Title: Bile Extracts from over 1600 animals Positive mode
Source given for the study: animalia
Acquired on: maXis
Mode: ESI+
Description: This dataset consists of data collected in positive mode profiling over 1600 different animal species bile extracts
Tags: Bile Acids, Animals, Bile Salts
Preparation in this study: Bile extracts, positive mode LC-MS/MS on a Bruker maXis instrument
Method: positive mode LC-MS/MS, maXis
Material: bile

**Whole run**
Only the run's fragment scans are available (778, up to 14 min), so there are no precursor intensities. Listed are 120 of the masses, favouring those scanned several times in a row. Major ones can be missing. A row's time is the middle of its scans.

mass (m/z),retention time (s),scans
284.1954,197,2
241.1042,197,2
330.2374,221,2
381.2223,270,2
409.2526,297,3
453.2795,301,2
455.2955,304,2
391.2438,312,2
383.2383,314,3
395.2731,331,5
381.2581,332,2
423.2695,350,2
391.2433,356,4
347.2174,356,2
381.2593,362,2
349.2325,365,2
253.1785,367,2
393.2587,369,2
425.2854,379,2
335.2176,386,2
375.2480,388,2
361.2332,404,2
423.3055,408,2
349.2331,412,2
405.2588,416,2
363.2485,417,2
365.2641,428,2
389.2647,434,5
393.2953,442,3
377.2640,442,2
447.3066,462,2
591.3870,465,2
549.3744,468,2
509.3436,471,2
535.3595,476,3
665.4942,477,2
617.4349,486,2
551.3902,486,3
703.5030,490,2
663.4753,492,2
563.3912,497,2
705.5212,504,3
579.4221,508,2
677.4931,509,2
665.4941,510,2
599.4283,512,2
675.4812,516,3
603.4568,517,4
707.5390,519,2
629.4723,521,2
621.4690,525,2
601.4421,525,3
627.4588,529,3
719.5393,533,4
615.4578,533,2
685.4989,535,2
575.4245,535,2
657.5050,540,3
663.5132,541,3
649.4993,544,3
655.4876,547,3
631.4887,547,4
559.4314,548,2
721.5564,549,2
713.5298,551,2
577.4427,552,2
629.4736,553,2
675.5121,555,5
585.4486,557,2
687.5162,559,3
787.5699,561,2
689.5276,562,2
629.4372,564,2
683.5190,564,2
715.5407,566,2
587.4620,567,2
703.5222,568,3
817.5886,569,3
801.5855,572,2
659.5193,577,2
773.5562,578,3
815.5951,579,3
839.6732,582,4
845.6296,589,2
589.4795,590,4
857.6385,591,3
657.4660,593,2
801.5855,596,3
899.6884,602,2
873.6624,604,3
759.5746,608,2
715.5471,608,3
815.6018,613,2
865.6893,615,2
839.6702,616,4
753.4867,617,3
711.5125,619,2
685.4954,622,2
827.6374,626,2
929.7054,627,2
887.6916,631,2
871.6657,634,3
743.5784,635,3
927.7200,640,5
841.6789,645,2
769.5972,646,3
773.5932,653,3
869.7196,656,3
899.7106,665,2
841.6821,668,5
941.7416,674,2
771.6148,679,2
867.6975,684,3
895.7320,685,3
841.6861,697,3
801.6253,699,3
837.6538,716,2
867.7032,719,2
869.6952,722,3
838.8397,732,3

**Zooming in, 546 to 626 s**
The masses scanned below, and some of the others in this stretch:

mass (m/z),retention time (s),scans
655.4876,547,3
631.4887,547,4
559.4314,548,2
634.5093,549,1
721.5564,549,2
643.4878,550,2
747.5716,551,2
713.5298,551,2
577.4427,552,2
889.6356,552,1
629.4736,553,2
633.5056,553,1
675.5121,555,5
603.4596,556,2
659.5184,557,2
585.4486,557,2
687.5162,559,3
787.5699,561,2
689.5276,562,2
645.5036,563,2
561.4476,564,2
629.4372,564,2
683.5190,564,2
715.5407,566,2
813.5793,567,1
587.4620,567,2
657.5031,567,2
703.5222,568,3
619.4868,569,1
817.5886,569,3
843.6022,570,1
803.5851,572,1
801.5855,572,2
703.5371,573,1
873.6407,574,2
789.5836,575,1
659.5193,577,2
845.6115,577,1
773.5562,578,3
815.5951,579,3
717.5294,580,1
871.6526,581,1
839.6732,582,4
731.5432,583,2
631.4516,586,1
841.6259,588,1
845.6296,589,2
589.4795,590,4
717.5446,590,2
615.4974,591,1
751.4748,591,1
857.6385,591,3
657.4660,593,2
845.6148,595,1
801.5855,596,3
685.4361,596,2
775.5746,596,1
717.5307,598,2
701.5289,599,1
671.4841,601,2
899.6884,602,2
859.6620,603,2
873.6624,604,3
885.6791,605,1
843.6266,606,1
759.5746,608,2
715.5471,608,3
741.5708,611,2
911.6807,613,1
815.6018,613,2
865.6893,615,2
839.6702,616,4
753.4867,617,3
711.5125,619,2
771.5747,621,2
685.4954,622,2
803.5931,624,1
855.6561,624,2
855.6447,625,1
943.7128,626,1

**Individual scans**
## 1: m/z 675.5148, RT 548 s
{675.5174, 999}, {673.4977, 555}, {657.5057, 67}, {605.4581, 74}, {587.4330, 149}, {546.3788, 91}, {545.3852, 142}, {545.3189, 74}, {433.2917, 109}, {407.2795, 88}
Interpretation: Ion formula probably C39H72NaO7+. Another ion of the same compound would help confirm this.

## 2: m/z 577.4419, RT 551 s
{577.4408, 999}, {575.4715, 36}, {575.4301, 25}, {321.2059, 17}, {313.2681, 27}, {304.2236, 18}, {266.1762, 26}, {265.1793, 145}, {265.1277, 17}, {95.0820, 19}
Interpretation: Ion formula probably C33H62NaO6+.
Annotated peaks: 577.4408 C33H62NaO6+ (precursor); 321.2059 C17H30NaO4+

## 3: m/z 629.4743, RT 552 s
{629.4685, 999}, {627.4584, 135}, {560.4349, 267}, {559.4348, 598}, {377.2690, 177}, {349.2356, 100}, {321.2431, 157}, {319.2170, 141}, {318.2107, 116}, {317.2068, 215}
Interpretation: Ion formula probably C37H66NaO6+.
Annotated peaks: 629.4685 C37H66NaO6+ (precursor); 321.2431 C20H33O3+; 317.2068 C18H30NaO3+

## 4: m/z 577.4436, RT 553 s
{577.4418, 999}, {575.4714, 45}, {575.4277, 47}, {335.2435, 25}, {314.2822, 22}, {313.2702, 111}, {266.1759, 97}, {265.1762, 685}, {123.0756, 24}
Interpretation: Ion formula probably C35H61O6+. A better scan would help confirm this.

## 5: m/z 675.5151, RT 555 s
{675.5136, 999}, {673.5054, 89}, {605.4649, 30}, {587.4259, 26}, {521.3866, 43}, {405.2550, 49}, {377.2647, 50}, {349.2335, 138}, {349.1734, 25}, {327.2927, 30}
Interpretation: Ion formula probably C39H72NaO7+. Another ion of the same compound would help confirm this.
Annotated peaks: 675.5136 C39H72NaO7+ (precursor); 587.4259 C34H60NaO6+ loss of C5H12O; 521.3866 C31H53O6+

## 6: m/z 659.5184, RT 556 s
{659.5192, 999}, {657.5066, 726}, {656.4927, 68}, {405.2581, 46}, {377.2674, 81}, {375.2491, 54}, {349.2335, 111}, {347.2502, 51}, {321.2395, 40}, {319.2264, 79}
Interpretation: Ion formula C39H72NaO6+; adduct and structure open.

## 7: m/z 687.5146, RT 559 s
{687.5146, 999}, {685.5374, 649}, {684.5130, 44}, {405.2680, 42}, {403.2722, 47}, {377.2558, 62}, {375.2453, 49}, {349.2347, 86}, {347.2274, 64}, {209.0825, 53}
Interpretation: Ion formula probably C40H72NaO7+. Another ion of the same compound would help confirm this.

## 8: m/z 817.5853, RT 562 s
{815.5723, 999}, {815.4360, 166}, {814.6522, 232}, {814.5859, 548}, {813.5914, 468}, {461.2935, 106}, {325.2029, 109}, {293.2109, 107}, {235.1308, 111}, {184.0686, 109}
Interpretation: Ion formula probably C47H82N2O7P+. Another ion of the same compound would help confirm this.

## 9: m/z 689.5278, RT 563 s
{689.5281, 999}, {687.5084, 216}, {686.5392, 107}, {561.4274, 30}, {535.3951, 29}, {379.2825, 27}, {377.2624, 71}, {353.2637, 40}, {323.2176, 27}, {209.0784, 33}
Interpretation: Ion formula probably C40H74NaO7+. A better scan would help confirm this.

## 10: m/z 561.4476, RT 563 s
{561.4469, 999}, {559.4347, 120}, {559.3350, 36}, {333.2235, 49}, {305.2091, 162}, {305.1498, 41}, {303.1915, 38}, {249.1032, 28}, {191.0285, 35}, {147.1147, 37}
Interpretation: Ion formula probably C33H62NaO5+. A better scan would help confirm this.

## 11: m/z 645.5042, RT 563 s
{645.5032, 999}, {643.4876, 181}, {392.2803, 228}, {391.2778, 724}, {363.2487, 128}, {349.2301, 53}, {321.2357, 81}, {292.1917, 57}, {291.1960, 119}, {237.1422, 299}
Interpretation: Ion formula probably C38H70NaO6+. A better scan would help confirm this.
Annotated peaks: 645.5032 C38H70NaO6+ (precursor); 391.2778 C22H40NaO4+; 363.2487 C20H36NaO4+; 291.1960 C18H27O3+

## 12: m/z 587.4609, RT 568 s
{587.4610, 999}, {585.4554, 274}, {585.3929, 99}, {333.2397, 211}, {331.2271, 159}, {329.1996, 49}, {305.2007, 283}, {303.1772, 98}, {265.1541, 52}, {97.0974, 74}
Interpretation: Ion formula probably C35H64NaO5+. A better scan would help confirm this.

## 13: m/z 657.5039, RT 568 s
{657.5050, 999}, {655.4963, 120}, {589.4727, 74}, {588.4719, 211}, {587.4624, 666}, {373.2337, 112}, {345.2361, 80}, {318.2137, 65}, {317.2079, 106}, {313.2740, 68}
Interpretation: Ion formula probably C39H70NaO6+. A better scan would help confirm this.
Annotated peaks: 657.5050 C39H70NaO6+ (precursor); 373.2337 C21H34NaO4+; 345.2361 C20H34NaO3+; 313.2740 C19H37O3+

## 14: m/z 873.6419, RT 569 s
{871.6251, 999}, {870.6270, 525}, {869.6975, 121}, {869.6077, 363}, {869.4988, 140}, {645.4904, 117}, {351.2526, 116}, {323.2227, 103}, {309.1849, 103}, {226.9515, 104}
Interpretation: Ion formula probably C52H89O10+.

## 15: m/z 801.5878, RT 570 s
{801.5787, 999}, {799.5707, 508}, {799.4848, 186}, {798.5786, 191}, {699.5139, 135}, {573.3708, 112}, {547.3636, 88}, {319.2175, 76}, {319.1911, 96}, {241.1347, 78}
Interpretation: Ion formula probably C44H83NO9P+. What was isolated is the M+1 isotope of that ion.

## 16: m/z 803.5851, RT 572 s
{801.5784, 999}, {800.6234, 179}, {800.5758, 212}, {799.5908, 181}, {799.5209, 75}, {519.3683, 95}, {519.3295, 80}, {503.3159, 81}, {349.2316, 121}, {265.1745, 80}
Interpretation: Ion formula probably C46H84KO8+. Another ion of the same compound would help confirm this.

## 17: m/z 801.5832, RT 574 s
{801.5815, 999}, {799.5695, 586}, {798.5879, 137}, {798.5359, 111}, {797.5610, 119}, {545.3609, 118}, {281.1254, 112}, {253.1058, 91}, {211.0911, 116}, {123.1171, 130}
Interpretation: Ion formula probably C44H83NO9P+. What was isolated is the M+1 isotope of that ion.

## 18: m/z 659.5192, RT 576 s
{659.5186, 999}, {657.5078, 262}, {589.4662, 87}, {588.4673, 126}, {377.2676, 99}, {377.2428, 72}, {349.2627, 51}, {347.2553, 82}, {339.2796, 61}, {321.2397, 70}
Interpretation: Ion formula probably C39H72NaO6+. A better scan would help confirm this.

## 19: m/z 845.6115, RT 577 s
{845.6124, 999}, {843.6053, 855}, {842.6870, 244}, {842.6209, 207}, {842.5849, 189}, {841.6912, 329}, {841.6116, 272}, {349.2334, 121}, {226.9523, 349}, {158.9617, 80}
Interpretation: Ion formula probably C48H86NaO10+. Another ion of the same compound would help confirm this. Much of the strong signal is not assigned to this ion.

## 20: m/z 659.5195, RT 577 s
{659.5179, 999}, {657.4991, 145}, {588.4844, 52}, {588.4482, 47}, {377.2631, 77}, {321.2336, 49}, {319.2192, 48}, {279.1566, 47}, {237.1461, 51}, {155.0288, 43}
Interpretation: Ion formula probably C39H72NaO6+. A better scan would help confirm this.
Annotated peaks: 659.5179 C39H72NaO6+ (precursor); 377.2631 C21H38NaO4+

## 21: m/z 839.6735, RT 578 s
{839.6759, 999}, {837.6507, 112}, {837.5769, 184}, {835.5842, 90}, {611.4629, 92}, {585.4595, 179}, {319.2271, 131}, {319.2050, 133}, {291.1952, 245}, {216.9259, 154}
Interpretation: Tentatively the lipid SM 42:1;O2 (C47H95N2O6P, [M+Na]+). What was isolated is the M+2 isotope of that ion.

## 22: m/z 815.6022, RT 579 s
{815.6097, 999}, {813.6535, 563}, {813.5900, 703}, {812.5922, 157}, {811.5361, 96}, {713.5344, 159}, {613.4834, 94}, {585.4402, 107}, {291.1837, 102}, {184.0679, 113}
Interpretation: Ion formula probably C48H84N2O6P+. A better scan would help confirm this.

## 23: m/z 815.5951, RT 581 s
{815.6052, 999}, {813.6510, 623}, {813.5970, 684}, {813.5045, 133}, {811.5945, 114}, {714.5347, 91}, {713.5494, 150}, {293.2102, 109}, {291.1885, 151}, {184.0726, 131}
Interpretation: Ion formula probably C48H84N2O6P+. A better scan would help confirm this.

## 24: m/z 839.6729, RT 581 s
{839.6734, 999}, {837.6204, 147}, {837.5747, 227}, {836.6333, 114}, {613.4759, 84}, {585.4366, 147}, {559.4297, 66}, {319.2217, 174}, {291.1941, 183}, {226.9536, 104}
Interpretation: Ion formula probably C47H95N2NaO6P+. What was isolated is the M+2 isotope of that ion.

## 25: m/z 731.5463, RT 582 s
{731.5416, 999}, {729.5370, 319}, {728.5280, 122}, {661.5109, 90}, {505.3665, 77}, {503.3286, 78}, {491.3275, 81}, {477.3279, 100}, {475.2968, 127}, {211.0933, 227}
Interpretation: Ion formula probably C40H77NO8P+. What was isolated is the M+1 isotope of that ion.

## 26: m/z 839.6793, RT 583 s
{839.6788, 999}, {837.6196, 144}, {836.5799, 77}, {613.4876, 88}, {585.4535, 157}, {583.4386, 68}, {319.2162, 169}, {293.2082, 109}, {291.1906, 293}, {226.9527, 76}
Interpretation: No formula scored well. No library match.

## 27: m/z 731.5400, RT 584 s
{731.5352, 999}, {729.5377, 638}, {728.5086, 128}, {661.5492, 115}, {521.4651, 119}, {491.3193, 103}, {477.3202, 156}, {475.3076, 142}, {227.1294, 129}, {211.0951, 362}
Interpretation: C40H77NO8P+; most likely C40H76NO8P as [M+H]+. No structure assigned. Class: Glycerophospholipids. What was isolated is the M+1 isotope of that ion.

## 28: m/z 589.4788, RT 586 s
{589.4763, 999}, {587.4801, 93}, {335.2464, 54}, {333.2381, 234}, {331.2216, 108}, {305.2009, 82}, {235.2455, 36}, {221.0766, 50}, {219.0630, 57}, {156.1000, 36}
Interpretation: C35H66NaO5+; most likely C35H66O5 as [M+Na]+. No structure assigned. A better scan would help confirm this.
Annotated peaks: 589.4763 C35H66NaO5+ (precursor); 333.2381 C19H34NaO3+; 331.2216 C19H32NaO3+; 221.0766 C10H14NaO4+

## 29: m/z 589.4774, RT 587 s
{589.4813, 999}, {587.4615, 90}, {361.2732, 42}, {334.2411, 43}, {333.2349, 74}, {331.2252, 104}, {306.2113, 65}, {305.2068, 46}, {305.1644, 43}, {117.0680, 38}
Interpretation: Ion formula C35H66NaO5+; adduct and structure open. A better scan would help confirm this.

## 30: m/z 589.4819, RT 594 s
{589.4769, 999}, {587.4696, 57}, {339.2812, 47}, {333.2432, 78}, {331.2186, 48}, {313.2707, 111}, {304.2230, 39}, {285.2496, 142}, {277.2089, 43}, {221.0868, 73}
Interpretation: Ion formula probably C35H66NaO5+. A better scan would help confirm this.

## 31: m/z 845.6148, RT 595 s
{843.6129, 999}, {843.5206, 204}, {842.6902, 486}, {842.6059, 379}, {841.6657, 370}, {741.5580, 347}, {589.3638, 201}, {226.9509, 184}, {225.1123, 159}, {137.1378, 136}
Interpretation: Ion formula probably C48H86NaO10+. Another ion of the same compound would help confirm this. Much of the strong signal is not assigned to this ion.

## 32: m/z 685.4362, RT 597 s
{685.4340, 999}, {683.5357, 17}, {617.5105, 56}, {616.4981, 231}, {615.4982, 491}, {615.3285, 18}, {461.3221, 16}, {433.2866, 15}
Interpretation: Ion formula C42H63NaO4P+; adduct and structure open. Another ion of the same compound would help confirm this.

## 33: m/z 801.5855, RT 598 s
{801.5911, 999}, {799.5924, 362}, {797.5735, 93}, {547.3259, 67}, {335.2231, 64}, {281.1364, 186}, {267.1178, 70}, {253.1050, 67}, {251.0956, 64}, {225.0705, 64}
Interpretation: Ion formula probably C44H83NO9P+. What was isolated is the M+1 isotope of that ion.

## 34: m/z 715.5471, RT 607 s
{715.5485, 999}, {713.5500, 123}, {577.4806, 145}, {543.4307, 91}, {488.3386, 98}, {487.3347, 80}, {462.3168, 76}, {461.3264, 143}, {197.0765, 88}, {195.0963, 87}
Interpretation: No formula scored well. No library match.

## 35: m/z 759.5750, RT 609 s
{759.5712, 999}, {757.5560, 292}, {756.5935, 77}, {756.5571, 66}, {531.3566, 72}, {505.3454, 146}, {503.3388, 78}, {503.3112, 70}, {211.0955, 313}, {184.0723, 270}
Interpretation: Likely the lipid PC 34:2 (C42H80NO8P, [M+H]+). What was isolated is the M+1 isotope of that ion.

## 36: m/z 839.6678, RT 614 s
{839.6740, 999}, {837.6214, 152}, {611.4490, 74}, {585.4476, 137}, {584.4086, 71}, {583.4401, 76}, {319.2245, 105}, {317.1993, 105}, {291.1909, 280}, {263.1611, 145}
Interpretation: Ion formula probably C46H92N2NaO9+. Another ion of the same compound would help confirm this.
Annotated peaks: 839.6740 C46H92N2NaO9+ (precursor); 611.4490 C33H64NaO8+; 584.4086 C30H59NNaO8+

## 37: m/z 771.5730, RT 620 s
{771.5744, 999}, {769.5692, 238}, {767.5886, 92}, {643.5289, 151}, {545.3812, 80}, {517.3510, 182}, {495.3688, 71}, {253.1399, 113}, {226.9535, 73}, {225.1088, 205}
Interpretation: Ion formula probably C43H81NO8P+. What was isolated is the M+1 isotope of that ion.

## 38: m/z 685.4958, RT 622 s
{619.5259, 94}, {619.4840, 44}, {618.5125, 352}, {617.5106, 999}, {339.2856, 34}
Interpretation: Likely inorganic or metal-containing ion. A better scan would help confirm this.

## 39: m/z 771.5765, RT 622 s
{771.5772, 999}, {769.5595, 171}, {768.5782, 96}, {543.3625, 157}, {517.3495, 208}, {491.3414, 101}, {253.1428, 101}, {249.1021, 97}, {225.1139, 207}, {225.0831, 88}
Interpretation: Ion formula probably C43H81NO8P+.

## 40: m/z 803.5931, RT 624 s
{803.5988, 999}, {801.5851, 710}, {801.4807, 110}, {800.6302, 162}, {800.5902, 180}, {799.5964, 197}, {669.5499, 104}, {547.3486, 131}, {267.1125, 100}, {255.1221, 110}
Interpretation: Ion formula probably C44H85NO9P+. What was isolated is the M+1 isotope of that ion.

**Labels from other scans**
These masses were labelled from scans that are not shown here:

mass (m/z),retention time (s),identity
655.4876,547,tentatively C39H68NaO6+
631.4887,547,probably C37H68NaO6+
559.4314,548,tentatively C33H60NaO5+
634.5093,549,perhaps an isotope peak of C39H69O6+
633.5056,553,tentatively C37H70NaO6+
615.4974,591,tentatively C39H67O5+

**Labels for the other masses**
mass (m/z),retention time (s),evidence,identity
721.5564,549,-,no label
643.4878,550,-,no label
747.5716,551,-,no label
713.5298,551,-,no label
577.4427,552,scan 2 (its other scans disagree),tentatively C33H62NaO6+
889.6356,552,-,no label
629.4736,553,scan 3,tentatively C37H66NaO6+
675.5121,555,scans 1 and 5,tentatively C39H72NaO7+
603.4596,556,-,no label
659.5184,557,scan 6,probably C39H72NaO6+
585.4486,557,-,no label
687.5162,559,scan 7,tentatively C40H72NaO7+
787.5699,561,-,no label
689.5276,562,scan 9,tentatively C40H74NaO7+
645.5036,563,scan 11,tentatively C38H70NaO6+
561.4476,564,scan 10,tentatively C33H62NaO5+
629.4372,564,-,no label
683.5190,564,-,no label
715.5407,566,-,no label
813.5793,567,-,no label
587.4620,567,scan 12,tentatively C35H64NaO5+
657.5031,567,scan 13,tentatively C39H70NaO6+
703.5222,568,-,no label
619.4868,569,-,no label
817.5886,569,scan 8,tentatively C47H82N2O7P+
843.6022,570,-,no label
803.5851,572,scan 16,tentatively C46H84KO8+
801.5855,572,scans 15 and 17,perhaps an isotope peak of C44H83NO9P+
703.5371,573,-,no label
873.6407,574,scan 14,tentatively C52H89O10+
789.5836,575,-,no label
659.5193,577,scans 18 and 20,tentatively C39H72NaO6+
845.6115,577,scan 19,tentatively C48H86NaO10+ (the spectrum may be mixed)
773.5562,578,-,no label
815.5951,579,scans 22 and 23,tentatively C48H84N2O6P+
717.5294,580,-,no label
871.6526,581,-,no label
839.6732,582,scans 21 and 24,perhaps an isotope peak of C47H95N2NaO6P+
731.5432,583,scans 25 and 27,perhaps an isotope peak of C40H77NO8P+
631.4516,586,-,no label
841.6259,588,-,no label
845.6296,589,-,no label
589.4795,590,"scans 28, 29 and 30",probably C35H66O5 [M+Na]+
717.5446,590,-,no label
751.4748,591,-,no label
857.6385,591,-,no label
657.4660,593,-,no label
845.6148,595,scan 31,tentatively C48H86NaO10+ (the spectrum may be mixed)
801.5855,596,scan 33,perhaps an isotope peak of C44H83NO9P+
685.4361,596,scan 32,probably C42H63NaO4P+
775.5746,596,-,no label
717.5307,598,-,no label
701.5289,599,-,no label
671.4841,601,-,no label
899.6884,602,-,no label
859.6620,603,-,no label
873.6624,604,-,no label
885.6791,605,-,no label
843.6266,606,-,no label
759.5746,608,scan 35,perhaps an isotope peak of C42H81NO8P+
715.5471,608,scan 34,no label
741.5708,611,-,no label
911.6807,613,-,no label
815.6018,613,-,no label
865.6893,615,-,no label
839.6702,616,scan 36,tentatively C46H92N2NaO9+
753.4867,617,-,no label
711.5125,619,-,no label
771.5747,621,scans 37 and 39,perhaps an isotope peak of C43H81NO8P+
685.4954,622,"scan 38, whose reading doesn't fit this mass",no label
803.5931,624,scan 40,perhaps an isotope peak of C44H85NO9P+
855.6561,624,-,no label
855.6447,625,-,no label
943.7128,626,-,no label